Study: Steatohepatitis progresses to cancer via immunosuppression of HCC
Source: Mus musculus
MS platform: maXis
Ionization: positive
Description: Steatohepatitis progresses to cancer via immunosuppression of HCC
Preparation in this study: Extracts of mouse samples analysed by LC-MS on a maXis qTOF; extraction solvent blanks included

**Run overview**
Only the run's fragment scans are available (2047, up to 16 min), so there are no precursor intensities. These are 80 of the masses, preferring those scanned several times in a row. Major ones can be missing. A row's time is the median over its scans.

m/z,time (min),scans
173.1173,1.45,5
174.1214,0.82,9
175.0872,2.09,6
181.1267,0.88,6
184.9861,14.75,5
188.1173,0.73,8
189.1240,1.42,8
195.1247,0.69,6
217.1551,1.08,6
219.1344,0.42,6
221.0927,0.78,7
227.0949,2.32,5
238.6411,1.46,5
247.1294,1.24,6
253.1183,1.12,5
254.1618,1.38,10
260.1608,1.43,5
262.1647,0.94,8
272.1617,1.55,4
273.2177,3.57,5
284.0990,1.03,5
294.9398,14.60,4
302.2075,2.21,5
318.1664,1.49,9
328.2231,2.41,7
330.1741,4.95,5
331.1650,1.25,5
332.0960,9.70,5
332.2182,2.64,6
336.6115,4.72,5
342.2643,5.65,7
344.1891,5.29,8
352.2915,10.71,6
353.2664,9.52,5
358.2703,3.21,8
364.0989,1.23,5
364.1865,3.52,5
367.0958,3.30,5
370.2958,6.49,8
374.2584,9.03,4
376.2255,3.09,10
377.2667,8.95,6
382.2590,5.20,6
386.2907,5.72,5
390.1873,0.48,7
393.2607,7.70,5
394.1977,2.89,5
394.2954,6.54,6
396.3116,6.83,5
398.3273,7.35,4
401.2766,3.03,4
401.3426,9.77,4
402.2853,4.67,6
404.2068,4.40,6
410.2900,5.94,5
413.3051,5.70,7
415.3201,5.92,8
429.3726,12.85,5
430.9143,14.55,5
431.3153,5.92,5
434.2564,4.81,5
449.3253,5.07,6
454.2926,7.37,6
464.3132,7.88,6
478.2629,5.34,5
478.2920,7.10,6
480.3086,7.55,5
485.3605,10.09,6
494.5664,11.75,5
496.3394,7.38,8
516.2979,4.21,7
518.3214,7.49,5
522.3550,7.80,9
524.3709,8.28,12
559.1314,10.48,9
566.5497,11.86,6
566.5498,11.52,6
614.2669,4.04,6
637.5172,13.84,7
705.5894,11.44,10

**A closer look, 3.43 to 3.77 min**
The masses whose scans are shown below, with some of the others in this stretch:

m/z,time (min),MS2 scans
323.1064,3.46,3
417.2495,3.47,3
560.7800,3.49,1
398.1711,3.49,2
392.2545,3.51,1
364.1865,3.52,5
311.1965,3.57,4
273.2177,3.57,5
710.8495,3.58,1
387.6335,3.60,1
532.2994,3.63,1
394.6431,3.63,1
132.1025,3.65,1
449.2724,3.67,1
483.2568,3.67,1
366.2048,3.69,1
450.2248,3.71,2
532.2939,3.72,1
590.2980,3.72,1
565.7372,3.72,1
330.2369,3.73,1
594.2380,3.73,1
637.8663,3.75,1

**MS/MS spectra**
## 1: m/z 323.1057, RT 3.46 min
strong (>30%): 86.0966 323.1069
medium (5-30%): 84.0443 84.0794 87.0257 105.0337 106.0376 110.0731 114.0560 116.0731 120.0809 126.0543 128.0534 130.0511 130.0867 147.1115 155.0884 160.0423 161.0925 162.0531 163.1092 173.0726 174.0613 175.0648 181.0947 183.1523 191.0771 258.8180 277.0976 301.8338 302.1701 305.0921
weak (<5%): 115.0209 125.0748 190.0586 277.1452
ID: Likely formula C15H18N2O4S ([M+H]+, ion C15H19N2O4S+). A better scan would help confirm this. Confidence 0.85.
Structure candidates for C15H18N2O4S [M+H]+, most likely first: 0.10 CC1(C)SC(CNC(=O)C(=O)c2ccccc2)NC1C(=O)O (in silico); 0.90 none of these
Peaks: 323.1069 C15H19N2O4S+ precursor; 305.0921 C15H17N2O3S+; 277.0976 C14H17N2O2S+; 162.0531 C9H8NO2+; 161.0925 C6H13N2O3+; 160.0423 C6H10NO2S+; 155.0884 C9H15S+; 130.0867 C6H12NO2+; 130.0511 C5H8NO3+; 128.0534 C6H10NS+; 126.0543 C6H8NO2+; 120.0809 C8H10N+; 115.0209 C5H7OS+; 114.0560 C5H8NO2+; 105.0337 C7H5O+; 87.0257 C4H7S+; 86.0966 C5H12N+; 84.0794 C5H10N+; 84.0443 C4H6NO+

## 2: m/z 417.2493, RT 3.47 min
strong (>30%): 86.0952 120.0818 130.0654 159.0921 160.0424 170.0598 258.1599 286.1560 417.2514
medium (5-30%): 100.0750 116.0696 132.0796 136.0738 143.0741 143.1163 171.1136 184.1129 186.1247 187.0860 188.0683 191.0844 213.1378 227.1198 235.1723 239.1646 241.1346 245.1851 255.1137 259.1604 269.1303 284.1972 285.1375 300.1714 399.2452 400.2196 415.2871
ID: Likely formula C22H32N4O4 ([M+H]+, ion C22H33N4O4+). Confidence 0.91.
Structure candidates for C22H32N4O4 [M+H]+, most likely first: 0.14 CC(C)CC(NC(=O)C(NC(=O)C(N)Cc1c[nH]c2ccccc12)C(C)C)C(=O)O; 0.10 CCC(C)C(NC(=O)C(NC(=O)C(N)Cc1c[nH]c2ccccc12)C(C)C)C(=O)O; 0.76 none of these
Peaks: 417.2514 C22H33N4O4+ precursor; 400.2196 C22H30N3O4+; 300.1714 C17H22N3O2+; 285.1375 C20H17N2+; 284.1972 C14H26N3O3+; 258.1599 C15H20N3O+; 255.1137 C15H15N2O2+; 245.1851 C12H25N2O3+; 241.1346 C15H17N2O+; 239.1646 C14H23O3+; 227.1198 C14H15N2O+; 213.1378 C14H17N2+; 191.0844 C15H11+; 187.0860 C11H11N2O+; 184.1129 C13H14N+; 171.1136 C8H15N2O2+; 170.0598 C11H8NO+; 159.0921 C10H11N2+; 143.1163 C7H15N2O+; 132.0796 C9H10N+; 130.0654 C9H8N+; 120.0818 C8H10N+; 116.0696 C5H10NO2+; 100.0750 C5H10NO+; 86.0952 C5H12N+

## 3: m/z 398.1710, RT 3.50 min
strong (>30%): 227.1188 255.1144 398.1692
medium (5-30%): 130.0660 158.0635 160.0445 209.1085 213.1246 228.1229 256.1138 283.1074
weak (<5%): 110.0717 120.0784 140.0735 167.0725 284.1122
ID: Likely formula C21H23N3O5 ([M+H]+, ion C21H24N3O5+). Confidence 0.82.
Structure candidates for C21H23N3O5 [M+H]+, most likely first: 0.21 O=C(Cc1c[nH]c2ccccc12)C(=O)N1CCCC1C(=O)N1CCCC1C(=O)O (in silico); 0.79 none of these
Peaks: 398.1692 C21H24N3O5+ precursor; 283.1074 C16H15N2O3+; 256.1138 C19H14N+; 227.1188 C14H15N2O+; 213.1246 C10H17N2O3+; 209.1085 C14H13N2+; 130.0660 C9H8N+

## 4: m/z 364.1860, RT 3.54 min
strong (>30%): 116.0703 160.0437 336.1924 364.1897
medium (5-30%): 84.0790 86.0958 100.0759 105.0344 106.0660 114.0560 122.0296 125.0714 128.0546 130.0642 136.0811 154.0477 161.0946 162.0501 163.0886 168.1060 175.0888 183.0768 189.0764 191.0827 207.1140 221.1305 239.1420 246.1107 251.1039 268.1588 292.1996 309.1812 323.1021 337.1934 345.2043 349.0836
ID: Best ion formula, uncertain: C18H26N3O5+. A better scan would help confirm this. Confidence 0.89.
Peaks: 364.1897 C18H26N3O5+ precursor; 336.1924 C17H26N3O4+; 309.1812 C16H25N2O4+; 292.1996 C16H26N3O2+; 239.1420 C17H19O+; 207.1140 C11H15N2O2+; 191.0827 C10H11N2O2+; 189.0764 C8H13O5+; 183.0768 C8H11N2O3+; 130.0642 C9H8N+; 125.0714 C6H9N2O+; 116.0703 C5H10NO2+; 114.0560 C5H8NO2+; 106.0660 C7H8N+; 105.0344 C7H5O+; 100.0759 C5H10NO+; 86.0958 C5H12N+; 84.0790 C5H10N+

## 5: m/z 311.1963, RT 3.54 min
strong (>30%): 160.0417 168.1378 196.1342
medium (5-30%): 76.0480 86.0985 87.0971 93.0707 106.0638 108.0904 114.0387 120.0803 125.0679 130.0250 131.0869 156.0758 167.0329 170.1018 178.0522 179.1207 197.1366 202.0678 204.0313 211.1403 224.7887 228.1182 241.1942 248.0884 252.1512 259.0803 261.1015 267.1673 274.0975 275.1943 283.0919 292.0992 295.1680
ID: Likely formula C16H26N2O4 ([M+H]+, ion C16H27N2O4+). A better scan would help confirm this. Confidence 0.76.
Peaks: 295.1680 C15H23N2O4+; 267.1673 C14H23N2O3+; 196.1342 C11H18NO2+; 168.1378 C10H18NO+; 167.0329 C8H7O4+; 131.0869 C10H11+; 120.0803 C8H10N+; 106.0638 C7H8N+; 93.0707 C7H9+

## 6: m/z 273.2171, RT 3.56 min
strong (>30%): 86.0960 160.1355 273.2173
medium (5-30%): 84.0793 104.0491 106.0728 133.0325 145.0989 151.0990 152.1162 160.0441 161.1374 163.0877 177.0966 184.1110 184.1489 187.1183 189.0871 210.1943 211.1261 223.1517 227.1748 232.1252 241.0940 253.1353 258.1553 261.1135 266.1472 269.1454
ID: Best ion formula, uncertain: C14H29N2O3+. A better scan would help confirm this.

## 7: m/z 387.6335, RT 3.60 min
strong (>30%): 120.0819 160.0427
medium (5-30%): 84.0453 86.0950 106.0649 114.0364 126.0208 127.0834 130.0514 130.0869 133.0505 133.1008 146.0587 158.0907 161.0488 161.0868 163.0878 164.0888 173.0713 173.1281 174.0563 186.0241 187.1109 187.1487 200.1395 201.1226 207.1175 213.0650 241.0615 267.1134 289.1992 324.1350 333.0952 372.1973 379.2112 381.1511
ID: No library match. No confident formula. Low-mass fragments fit 86.0950 C5H12N+, 84.0453 C4H6NO+. Possible markers: 86.0950 (leucine or isoleucine immonium).

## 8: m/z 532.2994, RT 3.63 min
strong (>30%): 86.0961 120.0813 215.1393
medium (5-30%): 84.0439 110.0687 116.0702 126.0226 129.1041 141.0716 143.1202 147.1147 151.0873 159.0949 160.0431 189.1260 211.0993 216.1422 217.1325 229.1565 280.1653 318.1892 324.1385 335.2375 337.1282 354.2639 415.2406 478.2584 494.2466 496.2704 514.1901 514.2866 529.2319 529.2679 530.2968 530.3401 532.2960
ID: Best ion formula, uncertain: C26H46NO8S+. A better scan would help confirm this. Confidence 0.74.
Peaks: 532.2960 C26H46NO8S+ precursor; 514.2866 C26H44NO7S+; 496.2704 C26H42NO6S+; 354.2639 C20H36NO4+; 337.1282 C14H25O7S+; 318.1892 C15H28NO6+; 229.1565 C16H21O+; 211.0993 C8H19O4S+; 189.1260 C13H17O+; 160.0431 C6H10NO2S+; 141.0716 C8H13S+; 126.0226 C2H8NO3S+; 120.0813 C8H10N+; 116.0702 C5H10NO2+; 86.0961 C5H12N+; 84.0439 C4H6NO+

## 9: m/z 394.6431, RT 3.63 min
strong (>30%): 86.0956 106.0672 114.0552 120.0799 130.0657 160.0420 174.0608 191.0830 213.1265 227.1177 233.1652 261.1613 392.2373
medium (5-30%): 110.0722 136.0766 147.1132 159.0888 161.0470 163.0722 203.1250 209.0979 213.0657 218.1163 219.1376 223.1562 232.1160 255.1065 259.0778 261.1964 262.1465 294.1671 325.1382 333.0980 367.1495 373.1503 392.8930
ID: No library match. No confident formula. Low-mass fragments fit 130.0657 C9H8N+, 114.0552 C5H8NO2+, 86.0956 C5H12N+. Possible markers: 130.0657 (indole methylene), 86.0956 (leucine or isoleucine immonium).

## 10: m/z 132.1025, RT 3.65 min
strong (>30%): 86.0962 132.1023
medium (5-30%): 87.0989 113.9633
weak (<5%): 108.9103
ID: Tentatively Leucine, CC(C)CC(N)C(=O)O or a related isomer (C6H13NO2, [M+H]+). Confidence 0.61.
Peaks: 132.1023 C6H14NO2+ precursor; 86.0962 C5H12N+

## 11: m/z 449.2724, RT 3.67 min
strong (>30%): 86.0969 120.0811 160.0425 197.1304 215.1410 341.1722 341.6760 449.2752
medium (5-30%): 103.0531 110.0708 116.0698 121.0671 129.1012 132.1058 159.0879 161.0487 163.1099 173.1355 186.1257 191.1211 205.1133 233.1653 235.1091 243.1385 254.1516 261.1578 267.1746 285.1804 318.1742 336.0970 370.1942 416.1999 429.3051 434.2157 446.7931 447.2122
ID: Best ion formula, uncertain: C23H37N4O5+. A better scan would help confirm this. Confidence 0.73.
Peaks: 449.2752 C23H37N4O5+ precursor; 341.1722 C21H25O4+; 285.1804 C14H25N2O4+; 267.1746 C19H23O+; 243.1385 C16H19O2+; 233.1653 C14H21N2O+; 197.1304 C15H17+; 186.1257 C13H16N+; 159.0879 C5H11N4O2+; 129.1012 C6H13N2O+; 120.0811 C8H10N+; 116.0698 C5H10NO2+; 110.0708 C5H8N3+; 103.0531 C8H7+; 86.0969 C5H12N+

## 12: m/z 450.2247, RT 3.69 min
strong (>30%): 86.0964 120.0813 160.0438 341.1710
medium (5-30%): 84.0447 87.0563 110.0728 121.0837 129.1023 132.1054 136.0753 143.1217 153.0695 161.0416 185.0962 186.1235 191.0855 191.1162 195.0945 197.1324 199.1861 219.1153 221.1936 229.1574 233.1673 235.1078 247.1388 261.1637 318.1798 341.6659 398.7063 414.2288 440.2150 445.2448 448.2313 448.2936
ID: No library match. No confident formula. Neutral losses: C5H8O4 to 318.1798. Low-mass fragments fit 120.0813 C8H10N+, 87.0563 C3H7N2O+, 86.0964 C5H12N+, 84.0447 C4H6NO+. Possible markers: 120.0813 (phenylalanine immonium), 86.0964 (leucine or isoleucine immonium).

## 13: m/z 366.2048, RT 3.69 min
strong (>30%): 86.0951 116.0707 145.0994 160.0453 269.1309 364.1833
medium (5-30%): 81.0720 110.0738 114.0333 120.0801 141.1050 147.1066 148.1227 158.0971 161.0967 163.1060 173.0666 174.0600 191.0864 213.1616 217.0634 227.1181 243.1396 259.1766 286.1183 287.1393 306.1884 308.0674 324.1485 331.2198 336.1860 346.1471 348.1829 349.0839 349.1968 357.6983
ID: Best ion formula, uncertain: C18H28N3O5+. This spectrum alone may not be enough to confirm it. Confidence 0.71.
Structure candidates for C18H27N3O5 [M+H]+, most likely first: 0.20 Leu-Ser-Phe, CC(C)CC(N)C(=O)NC(CO)C(=O)NC(Cc1ccccc1)C(=O)O; 0.06 Ile-Ser-Phe, CCC(C)C(N)C(=O)NC(CO)C(=O)NC(Cc1ccccc1)C(=O)O; 0.74 none of these
Peaks: 287.1393 C16H19N2O3+; 286.1183 C15H16N3O3+; 269.1309 C16H17N2O2+; 243.1396 C16H19O2+; 191.0864 C15H11+; 163.1060 C6H15N2O3+; 161.0967 C11H13O+; 158.0971 C11H12N+; 145.0994 C11H13+; 120.0801 C8H10N+; 116.0707 C5H10NO2+; 86.0951 C5H12N+

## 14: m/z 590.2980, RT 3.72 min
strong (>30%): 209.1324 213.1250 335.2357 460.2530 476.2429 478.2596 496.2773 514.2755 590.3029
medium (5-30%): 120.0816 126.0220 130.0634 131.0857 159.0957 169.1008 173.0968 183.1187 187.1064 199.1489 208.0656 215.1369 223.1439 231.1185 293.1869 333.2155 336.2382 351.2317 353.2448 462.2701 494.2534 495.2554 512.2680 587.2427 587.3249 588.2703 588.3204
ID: Likely formula C29H43N5O6S ([M+H]+, ion C29H44N5O6S+). A better scan would help confirm this. Confidence 0.82.
Structure candidates for C29H43N5O6S [M+H]+, most likely first: 0.16 CSCCC(NC(=O)C(N)C(C)C)C(=O)NC(Cc1ccccc1)C(=O)N1CCCC1C(=O)N1CCCC1C(=O)O (in silico); 0.84 none of these
Peaks: 590.3029 C29H44N5O6S+ precursor; 514.2755 C28H40N3O4S+; 512.2680 C27H38N5O3S+; 223.1439 C12H19N2O2+; 199.1489 C15H19+; 187.1064 C8H15N2O3+; 183.1187 C11H19S+; 173.0968 C12H13O+; 169.1008 C13H13+; 159.0957 C7H15N2S+; 131.0857 C10H11+; 130.0634 C9H8N+; 126.0220 C2H8NO3S+; 120.0816 C8H10N+

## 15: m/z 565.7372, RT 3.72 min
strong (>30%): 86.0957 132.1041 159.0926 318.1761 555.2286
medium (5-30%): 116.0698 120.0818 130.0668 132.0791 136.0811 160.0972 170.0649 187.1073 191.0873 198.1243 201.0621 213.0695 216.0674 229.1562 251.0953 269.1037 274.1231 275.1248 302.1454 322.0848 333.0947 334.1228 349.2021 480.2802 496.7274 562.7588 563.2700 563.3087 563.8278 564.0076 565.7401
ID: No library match. No confident formula. Low-mass fragments fit 116.0698 C5H10NO2+, 86.0957 C5H12N+. Possible markers: 86.0957 (leucine or isoleucine immonium).

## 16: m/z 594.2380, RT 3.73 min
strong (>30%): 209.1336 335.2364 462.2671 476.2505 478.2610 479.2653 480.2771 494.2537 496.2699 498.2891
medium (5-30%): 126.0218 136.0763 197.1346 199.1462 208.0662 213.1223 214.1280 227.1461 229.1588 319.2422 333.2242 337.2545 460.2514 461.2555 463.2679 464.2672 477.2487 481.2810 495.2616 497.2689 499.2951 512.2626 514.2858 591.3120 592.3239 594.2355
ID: Best ion formula, uncertain: C26H44NO10S2+. A better scan would help confirm this. Confidence 0.84.
Structure candidates for C26H43NO10S2 [M+H]+, most likely first: 0.15 Taurocholenate sulfate, CC(C=CC(=O)NCCS(=O)(=O)O)C1CCC2C3C(O)CC4CC(OS(=O)(=O)O)CCC4(C)C3CC(O)C12C; 0.13 CC(CCC(=O)NCCS(=O)(=O)O)C1CCC2C3C(O)C=C4CC(OS(=O)(=O)O)CCC4(C)C3CC(O)C12C; 0.72 none of these
Peaks: 594.2355 C26H44NO10S2+ precursor; 514.2858 C26H44NO7S+; 498.2891 C26H44NO6S+; 497.2689 C26H41O9+; 496.2699 C26H42NO6S+; 494.2537 C26H40NO6S+; 480.2771 C22H42NO10+; 461.2555 C23H41O7S+; 229.1588 C16H21O+; 227.1461 C13H23OS+; 214.1280 C11H20NOS+; 199.1462 C15H19+; 197.1346 C12H21S+; 136.0763 C8H10NO+; 126.0218 C2H8NO3S+

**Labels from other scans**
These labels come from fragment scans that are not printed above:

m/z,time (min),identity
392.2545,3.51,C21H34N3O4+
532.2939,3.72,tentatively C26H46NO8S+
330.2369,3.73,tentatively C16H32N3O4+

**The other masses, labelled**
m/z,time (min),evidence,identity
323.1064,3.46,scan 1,probably C15H18N2O4S [M+H]+
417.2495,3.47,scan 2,probably C22H32N4O4 [M+H]+
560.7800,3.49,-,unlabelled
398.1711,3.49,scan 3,probably C21H23N3O5 [M+H]+
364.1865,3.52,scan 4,tentatively C18H26N3O5+
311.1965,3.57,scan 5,probably C16H26N2O4 [M+H]+
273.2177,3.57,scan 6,tentatively C14H29N2O3+
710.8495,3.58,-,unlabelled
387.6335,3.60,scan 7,unlabelled
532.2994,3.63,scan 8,tentatively C26H46NO8S+
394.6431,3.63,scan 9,unlabelled
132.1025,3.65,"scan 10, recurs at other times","tentatively Leucine or an isomer, C6H13NO2 [M+H]+ (perhaps background, or a peak's tail)"
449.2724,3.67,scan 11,tentatively C23H37N4O5+
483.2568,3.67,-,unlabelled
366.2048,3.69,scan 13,tentatively C18H28N3O5+
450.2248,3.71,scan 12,unlabelled
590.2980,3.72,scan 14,probably C29H43N5O6S [M+H]+
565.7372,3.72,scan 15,unlabelled
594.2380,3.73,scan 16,tentatively C26H44NO10S2+
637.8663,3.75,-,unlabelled